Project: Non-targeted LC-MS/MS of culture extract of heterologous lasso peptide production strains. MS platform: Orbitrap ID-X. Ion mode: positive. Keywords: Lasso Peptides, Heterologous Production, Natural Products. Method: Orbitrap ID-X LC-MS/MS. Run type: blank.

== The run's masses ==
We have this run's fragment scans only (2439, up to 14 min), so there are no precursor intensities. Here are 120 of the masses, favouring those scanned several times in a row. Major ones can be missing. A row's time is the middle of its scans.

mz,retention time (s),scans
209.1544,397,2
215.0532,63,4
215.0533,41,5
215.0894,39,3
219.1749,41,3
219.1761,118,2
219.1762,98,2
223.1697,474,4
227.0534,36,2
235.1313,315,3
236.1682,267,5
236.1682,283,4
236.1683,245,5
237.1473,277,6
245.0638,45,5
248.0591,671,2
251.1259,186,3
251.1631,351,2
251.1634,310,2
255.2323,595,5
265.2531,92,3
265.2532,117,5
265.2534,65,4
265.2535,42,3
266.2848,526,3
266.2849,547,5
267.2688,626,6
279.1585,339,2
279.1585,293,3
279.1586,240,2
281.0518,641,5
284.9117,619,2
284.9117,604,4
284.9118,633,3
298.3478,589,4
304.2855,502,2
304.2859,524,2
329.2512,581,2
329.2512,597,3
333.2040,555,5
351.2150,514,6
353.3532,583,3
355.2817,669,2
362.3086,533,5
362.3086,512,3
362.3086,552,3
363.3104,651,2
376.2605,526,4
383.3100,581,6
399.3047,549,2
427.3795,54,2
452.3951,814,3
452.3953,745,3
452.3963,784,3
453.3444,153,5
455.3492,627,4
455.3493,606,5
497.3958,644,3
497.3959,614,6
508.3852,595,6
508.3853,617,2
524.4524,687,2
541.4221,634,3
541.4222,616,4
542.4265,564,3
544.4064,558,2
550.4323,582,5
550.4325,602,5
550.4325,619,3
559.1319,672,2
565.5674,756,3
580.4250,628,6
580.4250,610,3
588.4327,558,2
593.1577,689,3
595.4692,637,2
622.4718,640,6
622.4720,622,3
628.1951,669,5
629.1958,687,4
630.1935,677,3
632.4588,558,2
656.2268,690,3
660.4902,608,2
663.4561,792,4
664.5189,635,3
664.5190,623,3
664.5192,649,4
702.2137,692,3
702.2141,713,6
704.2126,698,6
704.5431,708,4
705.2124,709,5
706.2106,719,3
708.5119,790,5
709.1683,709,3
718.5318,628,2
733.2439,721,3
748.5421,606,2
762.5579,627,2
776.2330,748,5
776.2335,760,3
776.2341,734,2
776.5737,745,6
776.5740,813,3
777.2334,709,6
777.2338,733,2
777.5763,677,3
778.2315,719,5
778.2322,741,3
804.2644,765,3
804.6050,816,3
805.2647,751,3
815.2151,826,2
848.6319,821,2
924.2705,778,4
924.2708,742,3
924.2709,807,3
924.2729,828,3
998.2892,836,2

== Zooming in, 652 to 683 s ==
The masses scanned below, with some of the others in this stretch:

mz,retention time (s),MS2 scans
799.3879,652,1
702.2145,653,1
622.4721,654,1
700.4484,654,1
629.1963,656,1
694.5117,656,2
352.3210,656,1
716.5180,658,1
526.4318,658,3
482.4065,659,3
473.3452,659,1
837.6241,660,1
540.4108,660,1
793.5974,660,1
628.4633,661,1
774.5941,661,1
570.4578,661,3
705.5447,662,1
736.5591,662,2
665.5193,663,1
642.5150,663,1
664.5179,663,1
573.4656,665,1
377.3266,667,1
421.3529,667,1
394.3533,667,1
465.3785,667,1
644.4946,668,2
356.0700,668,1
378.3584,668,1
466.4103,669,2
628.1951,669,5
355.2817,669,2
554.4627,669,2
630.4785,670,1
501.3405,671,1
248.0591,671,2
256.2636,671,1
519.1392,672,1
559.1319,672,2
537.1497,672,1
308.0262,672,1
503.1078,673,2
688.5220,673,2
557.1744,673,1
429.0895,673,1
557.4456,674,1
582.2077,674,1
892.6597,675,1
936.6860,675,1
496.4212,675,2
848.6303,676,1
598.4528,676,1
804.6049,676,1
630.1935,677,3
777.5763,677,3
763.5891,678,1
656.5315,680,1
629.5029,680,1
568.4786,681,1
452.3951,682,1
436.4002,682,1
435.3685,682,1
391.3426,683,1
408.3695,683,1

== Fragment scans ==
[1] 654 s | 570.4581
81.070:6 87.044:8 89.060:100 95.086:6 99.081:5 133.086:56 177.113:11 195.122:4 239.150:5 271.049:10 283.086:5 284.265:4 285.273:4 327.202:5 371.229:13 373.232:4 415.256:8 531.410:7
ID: Ion C29H64NO9+, likely [M+NH4]+ of C29H60O9; structure open. Confidence 0.91.
Structure candidates for C29H60O9 [M+NH4]+, most likely first:
- 26% CCCCCCCCCCCC(C)OCCOCCOCCOCCOCCOCCOCCOCCO
- 14% CCCCCCCCCCCCCOCCOCCOCCOCCOCCOCCOCCOCCO
- 4% CCCCCCCCCCC(CC)OCCOCCOCCOCCOCCOCCOCCOCCO (in silico)
- 3% CCCCCCC(CCCCCC)OCCOCCOCCOCCOCCOCCOCCOCCO (in silico)
- 53% other

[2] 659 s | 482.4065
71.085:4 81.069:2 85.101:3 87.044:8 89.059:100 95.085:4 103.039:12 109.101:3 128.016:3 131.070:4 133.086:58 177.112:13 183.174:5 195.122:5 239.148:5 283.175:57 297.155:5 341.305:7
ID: Fragments: 283.175 C12H27O7+, 195.122 C8H19O5+, 103.039 C4H7O3+, 87.044 C4H7O2+. Ion C25H56NO7+, likely [M+NH4]+ of C25H52O7; structure open. Confidence 0.90. Likely class: Organooxygen compounds.
Structure candidates for C25H52O7 [M+NH4]+, most likely first:
- 28% CCCCCCCCCCCCCOCCOCCOCCOCCOCCOCCO
- 6% CCCCCCCCCCCC(C)OCCOCCOCCOCCOCCOCCO (in silico)
- 66% other

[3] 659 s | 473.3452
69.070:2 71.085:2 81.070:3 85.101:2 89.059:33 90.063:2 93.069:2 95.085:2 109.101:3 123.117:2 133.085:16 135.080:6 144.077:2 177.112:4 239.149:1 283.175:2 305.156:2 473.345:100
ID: Assigned product ions: 135.080 C9H11O+, 109.101 C8H13+. Ion C24H50NaO7+, likely [M+Na]+ of C24H50O7; structure open. Confidence 0.77. Likely class: Organooxygen compounds.
Structure candidates for C24H50O7 [M+Na]+, most likely first:
- 53% Hexaethylene glycol monododecyl ether, CCCCCCCCCCCCOCCOCCOCCOCCOCCOCCO
- 47% other

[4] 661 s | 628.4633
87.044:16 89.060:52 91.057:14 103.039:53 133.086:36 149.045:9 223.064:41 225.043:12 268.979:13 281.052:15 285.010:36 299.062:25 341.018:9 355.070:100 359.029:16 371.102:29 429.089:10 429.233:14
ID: Low-mass fragments fit 103.039 C4H7O3+, 89.060 C4H9O2+, 87.044 C4H7O2+.

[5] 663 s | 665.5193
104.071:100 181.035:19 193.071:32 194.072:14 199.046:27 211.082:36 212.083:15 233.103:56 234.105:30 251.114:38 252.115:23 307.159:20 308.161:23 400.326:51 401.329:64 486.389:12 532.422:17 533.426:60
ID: Low-mass fragments fit 104.071 C4H10NO2+.

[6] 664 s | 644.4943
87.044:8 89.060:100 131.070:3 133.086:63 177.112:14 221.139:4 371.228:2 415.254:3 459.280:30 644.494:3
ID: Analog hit: Polidocanol | CCCCCCCCCCCCOCCOCCOCCOCCOCCOCCOCCOCCOCCO | [M+NH4]+ | delta +44.0262 | +C2H4O. (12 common, 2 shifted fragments) Likely C32H66O11, observed as [M+NH4]+. Treat the relationship as a lead only.

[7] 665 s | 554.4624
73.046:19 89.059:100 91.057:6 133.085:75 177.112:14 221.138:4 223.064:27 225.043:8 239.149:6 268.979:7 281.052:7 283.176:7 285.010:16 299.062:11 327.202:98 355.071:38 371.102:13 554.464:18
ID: Ion C29H64NO8+, likely [M+NH4]+ of C29H60O8; structure open. Confidence 0.94.
Structure candidates for C29H60O8 [M+NH4]+, most likely first:
- 24% CCCCCCCCCCCCCCCOCCOCCOCCOCCOCCOCCOCCO
- 6% CCCCCCCCCCCCCC(C)OCCOCCOCCOCCOCCOCCOCCO (in silico)
- 70% other

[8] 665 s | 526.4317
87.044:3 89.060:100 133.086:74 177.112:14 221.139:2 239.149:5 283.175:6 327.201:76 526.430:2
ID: Assigned ions: 327.201 C14H31O8+, 283.175 C12H27O7+, 239.149 C10H23O6+. Ion C27H60NO8+, likely [M+NH4]+ of C27H56O8; structure open. Confidence 0.99.
Structure candidates for C27H56O8 [M+NH4]+, most likely first:
- 19% CCCCCCCCCCCCCOCCOCCOCCOCCOCCOCCOCCO
- 10% CCCCCCCCCCCC(C)OCCOCCOCCOCCOCCOCCOCCO (in silico)
- 71% other

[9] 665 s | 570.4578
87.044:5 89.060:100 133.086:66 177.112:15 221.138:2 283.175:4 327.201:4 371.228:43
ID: Assigned ions: 371.228 C16H35O9+, 177.112 C8H17O4+, 89.060 C4H9O2+. Ion C29H64NO9+, likely [M+NH4]+ of C29H60O9; structure open. Confidence 0.96. Likely class: Organooxygen compounds.
Structure candidates for C29H60O9 [M+NH4]+, most likely first:
- 26% CCCCCCCCCCCC(C)OCCOCCOCCOCCOCCOCCOCCOCCO
- 14% CCCCCCCCCCCCCOCCOCCOCCOCCOCCOCCOCCOCCO
- 4% CCCCCCCCCCC(CC)OCCOCCOCCOCCOCCOCCOCCOCCO (in silico)
- 3% CCCCCCC(CCCCCC)OCCOCCOCCOCCOCCOCCOCCOCCO (in silico)
- 53% other

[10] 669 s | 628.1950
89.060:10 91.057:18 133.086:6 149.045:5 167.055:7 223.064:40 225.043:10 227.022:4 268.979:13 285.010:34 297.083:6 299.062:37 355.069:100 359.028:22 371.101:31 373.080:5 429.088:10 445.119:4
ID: Reads as siloxane background ion. Confidence 0.95.

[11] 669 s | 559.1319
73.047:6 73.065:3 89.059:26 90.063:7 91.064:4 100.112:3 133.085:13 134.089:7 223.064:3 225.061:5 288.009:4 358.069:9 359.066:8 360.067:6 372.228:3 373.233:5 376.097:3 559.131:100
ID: Low-mass fragments fit 100.112 C6H14N+, 89.059 C4H9O2+.

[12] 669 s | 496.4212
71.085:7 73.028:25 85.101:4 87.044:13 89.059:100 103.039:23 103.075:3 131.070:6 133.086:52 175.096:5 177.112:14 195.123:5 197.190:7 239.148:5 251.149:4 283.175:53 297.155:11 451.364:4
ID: Ion C26H58NO7+, likely [M+NH4]+ of C26H54O7; structure open. Confidence 0.88.

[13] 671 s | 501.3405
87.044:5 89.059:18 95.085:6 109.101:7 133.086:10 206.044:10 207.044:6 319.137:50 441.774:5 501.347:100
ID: Low-mass fragments fit 109.101 C8H13+, 95.085 C7H11+, 89.059 C4H9O2+, 87.044 C4H7O2+. Candidate ion formulas, none certain: C27H49O8+, score 0.09.

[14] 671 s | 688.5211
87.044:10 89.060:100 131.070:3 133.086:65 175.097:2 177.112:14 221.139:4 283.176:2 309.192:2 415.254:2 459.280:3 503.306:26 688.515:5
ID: Fragment formulas: 503.306 C22H47O12+, 89.060 C4H9O2+. Level 3: related to the [M+NH4]+ ion of Polidocanol, CCCCCCCCCCCCOCCOCCOCCOCCOCCOCCOCCOCCOCCO, with +C4H8O2 (+88.0524 Da). 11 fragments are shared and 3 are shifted. So [M+NH4]+ of C34H70O12. The link is tentative.

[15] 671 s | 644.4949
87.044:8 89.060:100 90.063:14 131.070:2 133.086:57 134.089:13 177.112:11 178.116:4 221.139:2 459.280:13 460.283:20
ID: Assigned product ions: 459.280 C20H43O11+, 177.112 C8H17O4+, 89.060 C4H9O2+. Ion C32H70NO11+, likely [M+NH4]+ of C32H66O11; structure open. Confidence 0.88. Likely class: Organooxygen compounds.
Structure candidates for C32H66O11 [M+NH4]+, most likely first:
- 37% CCCCCCCCCCCCOCCOCCOCCOCCOCCOCCOCCOCCOCCOCCO
- 6% CC(C)CC(C)CC(CC(C)C)OCCOCCOCCOCCOCCOCCOCCOCCOCCOCCO
- 4% CCCCCCCCCCC(C)OCCOCCOCCOCCOCCOCCOCCOCCOCCOCCO (in silico)
- 53% other

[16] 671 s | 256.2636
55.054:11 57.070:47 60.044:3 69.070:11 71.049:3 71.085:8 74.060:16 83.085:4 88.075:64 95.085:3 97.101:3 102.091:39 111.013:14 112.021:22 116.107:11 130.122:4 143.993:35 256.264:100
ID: Peaks explained: 102.091 C5H12NO+, 88.075 C4H10NO+, 74.060 C3H8NO+, 69.070 C5H9+, 57.070 C4H9+, 55.054 C4H7+. [M+H]+ of C16H33NO; probably Palmitamide, CCCCCCCCCCCCCCCC(N)=O or a near isomer. Confidence 0.85. Likely class: Fatty Acyls.

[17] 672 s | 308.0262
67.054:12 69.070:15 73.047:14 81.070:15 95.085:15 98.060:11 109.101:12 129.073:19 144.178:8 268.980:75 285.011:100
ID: Low-mass fragments fit 98.060 C5H8NO+, 95.085 C7H11+, 81.070 C6H9+, 69.070 C5H9+, 67.054 C5H7+.

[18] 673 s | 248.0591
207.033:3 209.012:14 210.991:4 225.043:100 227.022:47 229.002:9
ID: Reads as siloxane background ion. Confidence 0.95.

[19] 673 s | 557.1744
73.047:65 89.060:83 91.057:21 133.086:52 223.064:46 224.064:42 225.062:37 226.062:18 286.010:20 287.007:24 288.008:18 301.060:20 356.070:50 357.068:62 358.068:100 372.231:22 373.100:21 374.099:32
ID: Low-mass fragments fit 89.060 C4H9O2+.

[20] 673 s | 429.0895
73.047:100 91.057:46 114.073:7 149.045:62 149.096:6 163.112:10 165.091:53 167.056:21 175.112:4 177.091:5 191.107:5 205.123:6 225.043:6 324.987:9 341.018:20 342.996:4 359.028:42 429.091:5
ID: Reads as siloxane background ion. Confidence 0.95.

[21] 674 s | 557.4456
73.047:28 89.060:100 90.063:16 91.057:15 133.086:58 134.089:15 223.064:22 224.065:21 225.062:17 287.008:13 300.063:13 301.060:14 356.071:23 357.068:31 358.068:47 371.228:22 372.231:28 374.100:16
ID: The ion is C28H62NO9+. The selected precursor is its M+1 isotope peak.

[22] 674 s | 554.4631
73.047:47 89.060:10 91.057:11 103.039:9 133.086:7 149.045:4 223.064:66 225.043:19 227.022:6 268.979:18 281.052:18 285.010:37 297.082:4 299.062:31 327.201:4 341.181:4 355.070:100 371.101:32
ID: Low-mass fragments fit 103.039 C4H7O3+, 89.060 C4H9O2+.

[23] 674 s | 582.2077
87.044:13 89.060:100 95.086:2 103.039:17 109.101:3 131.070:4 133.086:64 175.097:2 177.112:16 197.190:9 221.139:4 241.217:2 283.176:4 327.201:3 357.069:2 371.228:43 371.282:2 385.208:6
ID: Low-mass fragments fit 103.039 C4H7O3+, 89.060 C4H9O2+, 87.044 C4H7O2+. Candidate ion formulas, none certain: C23H36NO16+, score 0.23.

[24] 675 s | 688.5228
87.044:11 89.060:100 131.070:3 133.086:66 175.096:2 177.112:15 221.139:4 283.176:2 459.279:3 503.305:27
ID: Fragment formulas: 503.305 C22H47O12+, 221.139 C10H21O5+, 177.112 C8H17O4+, 131.070 C6H11O3+, 89.060 C4H9O2+, 87.044 C4H7O2+. Level 3: related to the [M+NH4]+ ion of Polidocanol, CCCCCCCCCCCCOCCOCCOCCOCCOCCOCCOCCOCCOCCO, with +C4H8O2 (+88.0524 Da). (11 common, 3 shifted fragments) So [M+NH4]+ of C34H70O12. The formula is firmer than the structure.

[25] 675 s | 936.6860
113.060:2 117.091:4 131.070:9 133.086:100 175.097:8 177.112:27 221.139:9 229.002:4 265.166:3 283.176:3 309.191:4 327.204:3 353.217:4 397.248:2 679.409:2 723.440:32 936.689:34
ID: Peaks explained: 723.440 C32H67O17+, 353.217 C16H33O8+, 221.139 C10H21O5+, 177.112 C8H17O4+, 175.097 C8H15O4+, 131.070 C6H11O3+. Ion formula probably C46H98NO17+. Confidence 0.58.
Structure candidates for C46H94O17 [M+NH4]+, most likely first:
- 45% CCCCCCCCCCCCCCOCCOCCOCCOCCOCCOCCOCCOCCOCCOCCOCCOCCOCCOCCOCCOCCO
- 55% other

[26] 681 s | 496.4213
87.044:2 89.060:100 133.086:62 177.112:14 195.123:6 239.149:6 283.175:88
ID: Ion C26H58NO7+, likely [M+NH4]+ of C26H54O7; structure open. Confidence 0.92. Likely class: Organooxygen compounds.

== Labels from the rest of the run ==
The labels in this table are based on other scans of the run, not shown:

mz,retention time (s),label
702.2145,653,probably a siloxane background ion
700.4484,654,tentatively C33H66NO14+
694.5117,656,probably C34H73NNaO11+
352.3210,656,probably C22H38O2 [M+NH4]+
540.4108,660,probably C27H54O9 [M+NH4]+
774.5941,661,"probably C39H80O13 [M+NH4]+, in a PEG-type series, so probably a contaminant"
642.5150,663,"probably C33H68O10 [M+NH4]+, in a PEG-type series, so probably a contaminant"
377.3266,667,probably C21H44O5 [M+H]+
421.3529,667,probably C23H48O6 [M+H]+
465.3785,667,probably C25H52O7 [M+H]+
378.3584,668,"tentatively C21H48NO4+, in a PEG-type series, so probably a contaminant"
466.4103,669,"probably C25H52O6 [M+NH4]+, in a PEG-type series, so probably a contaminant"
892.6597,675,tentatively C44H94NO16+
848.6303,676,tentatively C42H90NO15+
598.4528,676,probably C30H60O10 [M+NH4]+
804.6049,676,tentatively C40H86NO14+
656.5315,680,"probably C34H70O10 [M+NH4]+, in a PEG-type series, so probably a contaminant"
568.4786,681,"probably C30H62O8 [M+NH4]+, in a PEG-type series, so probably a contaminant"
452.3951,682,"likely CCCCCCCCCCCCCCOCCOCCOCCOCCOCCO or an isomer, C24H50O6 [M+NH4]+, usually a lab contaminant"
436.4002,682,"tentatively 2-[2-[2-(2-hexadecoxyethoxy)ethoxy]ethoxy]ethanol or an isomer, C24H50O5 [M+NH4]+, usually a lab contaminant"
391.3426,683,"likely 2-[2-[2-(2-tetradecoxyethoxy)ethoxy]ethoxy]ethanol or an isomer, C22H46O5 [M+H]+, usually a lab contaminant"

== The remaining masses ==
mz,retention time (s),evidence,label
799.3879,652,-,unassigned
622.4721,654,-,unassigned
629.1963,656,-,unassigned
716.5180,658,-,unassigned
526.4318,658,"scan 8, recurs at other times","probably C27H56O8 [M+NH4]+ (perhaps background, or a peak's tail)"
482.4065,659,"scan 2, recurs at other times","probably C25H52O7 [M+NH4]+ (perhaps background, or a peak's tail)"
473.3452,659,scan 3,probably C24H50O7 [M+Na]+
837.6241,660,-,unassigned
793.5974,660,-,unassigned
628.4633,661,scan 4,unassigned
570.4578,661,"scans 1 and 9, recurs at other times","probably C29H60O9 [M+NH4]+ (perhaps background, or a peak's tail)"
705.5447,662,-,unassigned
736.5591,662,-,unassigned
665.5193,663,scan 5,unassigned
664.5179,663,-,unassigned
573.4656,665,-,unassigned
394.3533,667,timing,probably [M+NH4]+ of the molecule that gives 377.3266 (C21H44O5)
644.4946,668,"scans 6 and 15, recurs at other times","probably C32H66O11 [M+NH4]+ (perhaps background, or a peak's tail)"
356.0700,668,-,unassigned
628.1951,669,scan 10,probably a siloxane background ion
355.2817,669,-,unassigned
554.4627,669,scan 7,"probably C29H60O8 [M+NH4]+, in a PEG-type series, so probably a contaminant"
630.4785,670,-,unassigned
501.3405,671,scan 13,unassigned
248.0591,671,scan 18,probably a siloxane background ion
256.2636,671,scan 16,"likely Palmitamide or an isomer, C16H33NO [M+H]+, usually a lab contaminant"
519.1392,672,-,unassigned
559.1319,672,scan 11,unassigned
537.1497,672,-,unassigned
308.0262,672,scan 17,unassigned
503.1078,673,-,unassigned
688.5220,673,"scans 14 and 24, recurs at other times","probably C34H70O12 [M+NH4]+ (perhaps background, or a peak's tail)"
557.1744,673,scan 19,unassigned
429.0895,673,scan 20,probably a siloxane background ion
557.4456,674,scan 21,perhaps an isotope peak of C28H62NO9+
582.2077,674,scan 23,unassigned
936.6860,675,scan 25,tentatively C46H98NO17+
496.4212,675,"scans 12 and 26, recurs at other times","probably C26H54O7 [M+NH4]+ (perhaps background, or a peak's tail)"
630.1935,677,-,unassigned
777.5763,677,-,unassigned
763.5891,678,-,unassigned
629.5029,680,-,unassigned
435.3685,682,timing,"probably [M+H]+ of the molecule that gives 452.3951 (likely CCCCCCCCCCCCCCOCCOCCOCCOCCOCCO or an isomer), usually a lab contaminant"
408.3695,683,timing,"probably [M+NH4]+ of the molecule that gives 391.3426 (C22H46O5), usually a lab contaminant"

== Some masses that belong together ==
- At 667 s, 2 masses probably come from one molecule, C21H44O5: 377.3266 [M+H]+ and 394.3533 [M+NH4]+.
- At 682 s, 2 masses probably come from one molecule, likely CCCCCCCCCCCCCCOCCOCCOCCOCCOCCO or an isomer (C24H50O6), usually a lab contaminant: 452.3951 [M+NH4]+ and 435.3685 [M+H]+.
- At 683 s, 2 masses probably come from one molecule, likely 2-[2-[2-(2-tetradecoxyethoxy)ethoxy]ethoxy]ethanol or an isomer (C22H46O5), usually a lab contaminant: 391.3426 [M+H]+ and 408.3695 [M+NH4]+.